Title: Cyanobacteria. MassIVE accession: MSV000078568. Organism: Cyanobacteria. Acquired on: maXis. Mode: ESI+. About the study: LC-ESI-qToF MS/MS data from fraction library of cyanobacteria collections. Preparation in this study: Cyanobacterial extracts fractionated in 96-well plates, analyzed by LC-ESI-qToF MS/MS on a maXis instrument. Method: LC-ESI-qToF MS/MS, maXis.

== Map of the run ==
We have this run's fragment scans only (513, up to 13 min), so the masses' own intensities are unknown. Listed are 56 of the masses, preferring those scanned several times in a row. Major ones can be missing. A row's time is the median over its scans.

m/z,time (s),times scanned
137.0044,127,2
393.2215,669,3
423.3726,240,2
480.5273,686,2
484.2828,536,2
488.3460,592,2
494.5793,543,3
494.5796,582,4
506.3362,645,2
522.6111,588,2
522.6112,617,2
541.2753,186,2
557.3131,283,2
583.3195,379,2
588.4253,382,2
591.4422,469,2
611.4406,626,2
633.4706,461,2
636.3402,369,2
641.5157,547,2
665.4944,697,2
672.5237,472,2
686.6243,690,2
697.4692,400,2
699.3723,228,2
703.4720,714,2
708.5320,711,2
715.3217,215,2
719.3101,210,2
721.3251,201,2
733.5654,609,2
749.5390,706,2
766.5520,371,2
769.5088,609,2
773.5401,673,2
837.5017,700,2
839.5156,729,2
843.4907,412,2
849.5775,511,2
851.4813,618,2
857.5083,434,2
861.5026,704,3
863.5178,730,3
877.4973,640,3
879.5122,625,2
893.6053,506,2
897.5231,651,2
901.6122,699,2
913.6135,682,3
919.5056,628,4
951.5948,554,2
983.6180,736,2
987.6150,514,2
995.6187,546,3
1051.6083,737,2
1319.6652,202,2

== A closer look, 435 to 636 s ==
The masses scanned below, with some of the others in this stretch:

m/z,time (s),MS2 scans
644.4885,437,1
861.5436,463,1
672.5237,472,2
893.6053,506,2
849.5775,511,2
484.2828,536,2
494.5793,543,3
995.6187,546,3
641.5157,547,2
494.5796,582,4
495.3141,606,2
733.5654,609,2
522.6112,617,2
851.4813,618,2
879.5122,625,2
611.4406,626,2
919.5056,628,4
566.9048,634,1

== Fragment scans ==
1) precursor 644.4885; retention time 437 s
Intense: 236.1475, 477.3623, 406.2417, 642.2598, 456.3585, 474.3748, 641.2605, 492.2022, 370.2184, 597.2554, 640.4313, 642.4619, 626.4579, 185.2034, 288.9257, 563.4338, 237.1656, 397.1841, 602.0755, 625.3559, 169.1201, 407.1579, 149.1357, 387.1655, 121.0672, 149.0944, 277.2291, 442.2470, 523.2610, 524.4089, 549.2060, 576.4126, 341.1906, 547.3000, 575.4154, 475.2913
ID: Best ion formula, uncertain: C32H68NO11+. The selected precursor is its M+2 isotope peak.

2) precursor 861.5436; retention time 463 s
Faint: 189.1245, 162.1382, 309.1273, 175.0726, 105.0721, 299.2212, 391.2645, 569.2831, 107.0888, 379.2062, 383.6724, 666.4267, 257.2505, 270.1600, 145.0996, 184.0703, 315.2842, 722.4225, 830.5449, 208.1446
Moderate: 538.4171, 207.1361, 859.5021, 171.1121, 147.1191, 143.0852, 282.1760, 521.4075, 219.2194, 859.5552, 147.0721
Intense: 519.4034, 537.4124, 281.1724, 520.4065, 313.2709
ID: Best ion formula, uncertain: C50H79NaO8P+. Another ion of the same compound would help confirm this.
Peak formulas, by exact mass:
  313.2709: C19H37O3+
  189.1245: C11H18NaO+
  175.0726: C9H12NaO2+
  143.0852: C11H11+

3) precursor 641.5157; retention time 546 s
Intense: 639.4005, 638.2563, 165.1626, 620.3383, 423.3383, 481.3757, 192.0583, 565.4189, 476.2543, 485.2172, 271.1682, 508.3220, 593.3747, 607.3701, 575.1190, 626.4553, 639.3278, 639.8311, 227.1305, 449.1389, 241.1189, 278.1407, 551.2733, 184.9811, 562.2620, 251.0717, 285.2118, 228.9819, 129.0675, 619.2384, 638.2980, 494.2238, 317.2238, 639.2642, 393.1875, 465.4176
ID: Best ion formula, uncertain: C39H70NaO5+. Another ion of the same compound would help confirm this.

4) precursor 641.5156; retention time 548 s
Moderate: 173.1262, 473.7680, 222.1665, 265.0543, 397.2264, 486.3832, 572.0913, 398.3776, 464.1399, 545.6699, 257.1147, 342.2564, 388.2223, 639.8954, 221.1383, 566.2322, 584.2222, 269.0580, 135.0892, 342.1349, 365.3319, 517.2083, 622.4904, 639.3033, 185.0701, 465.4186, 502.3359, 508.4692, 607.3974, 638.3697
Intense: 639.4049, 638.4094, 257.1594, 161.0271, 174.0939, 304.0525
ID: Ion formula C39H70NaO5+; adduct and structure open. Another ion of the same compound would help confirm this.

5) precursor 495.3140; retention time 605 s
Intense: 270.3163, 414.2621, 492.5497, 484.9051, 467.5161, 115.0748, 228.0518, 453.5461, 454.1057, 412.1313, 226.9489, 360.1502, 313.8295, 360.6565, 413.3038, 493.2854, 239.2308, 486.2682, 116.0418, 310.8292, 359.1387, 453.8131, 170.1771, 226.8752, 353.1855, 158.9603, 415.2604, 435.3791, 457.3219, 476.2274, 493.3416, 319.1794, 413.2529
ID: Best ion formula, uncertain: C29H44NaO5+. Another ion of the same compound would help confirm this.

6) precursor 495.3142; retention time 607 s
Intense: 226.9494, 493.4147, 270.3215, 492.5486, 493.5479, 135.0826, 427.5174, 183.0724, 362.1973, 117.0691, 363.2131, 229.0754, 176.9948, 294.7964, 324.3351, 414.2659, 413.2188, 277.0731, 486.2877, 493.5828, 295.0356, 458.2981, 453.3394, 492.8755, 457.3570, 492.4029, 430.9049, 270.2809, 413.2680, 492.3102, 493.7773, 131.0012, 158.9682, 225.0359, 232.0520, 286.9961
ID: Best ion formula, uncertain: C29H44NaO5+. Another ion of the same compound would help confirm this.

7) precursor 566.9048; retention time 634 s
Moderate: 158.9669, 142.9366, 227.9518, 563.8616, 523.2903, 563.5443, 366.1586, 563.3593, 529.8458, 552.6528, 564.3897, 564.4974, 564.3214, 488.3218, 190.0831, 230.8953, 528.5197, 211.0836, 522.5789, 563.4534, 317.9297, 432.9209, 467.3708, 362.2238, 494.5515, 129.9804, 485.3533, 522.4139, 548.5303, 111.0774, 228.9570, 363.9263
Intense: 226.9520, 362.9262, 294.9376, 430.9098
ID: Reads as inorganic or metal-containing ion. This scan alone may not settle the call.

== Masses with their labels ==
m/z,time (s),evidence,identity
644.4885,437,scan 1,perhaps an isotope peak of C32H68NO11+
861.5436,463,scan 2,tentatively C50H79NaO8P+
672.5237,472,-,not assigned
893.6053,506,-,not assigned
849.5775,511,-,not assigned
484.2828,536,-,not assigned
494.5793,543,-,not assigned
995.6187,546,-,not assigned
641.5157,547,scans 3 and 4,tentatively C39H70NaO5+
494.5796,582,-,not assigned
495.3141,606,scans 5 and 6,tentatively C29H44NaO5+
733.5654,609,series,"probably a PEG-type polymer or detergent, one of a series with steps of C2H4O"
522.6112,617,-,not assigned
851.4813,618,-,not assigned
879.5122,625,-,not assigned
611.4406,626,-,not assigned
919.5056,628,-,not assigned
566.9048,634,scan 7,probably an inorganic or metal-containing ion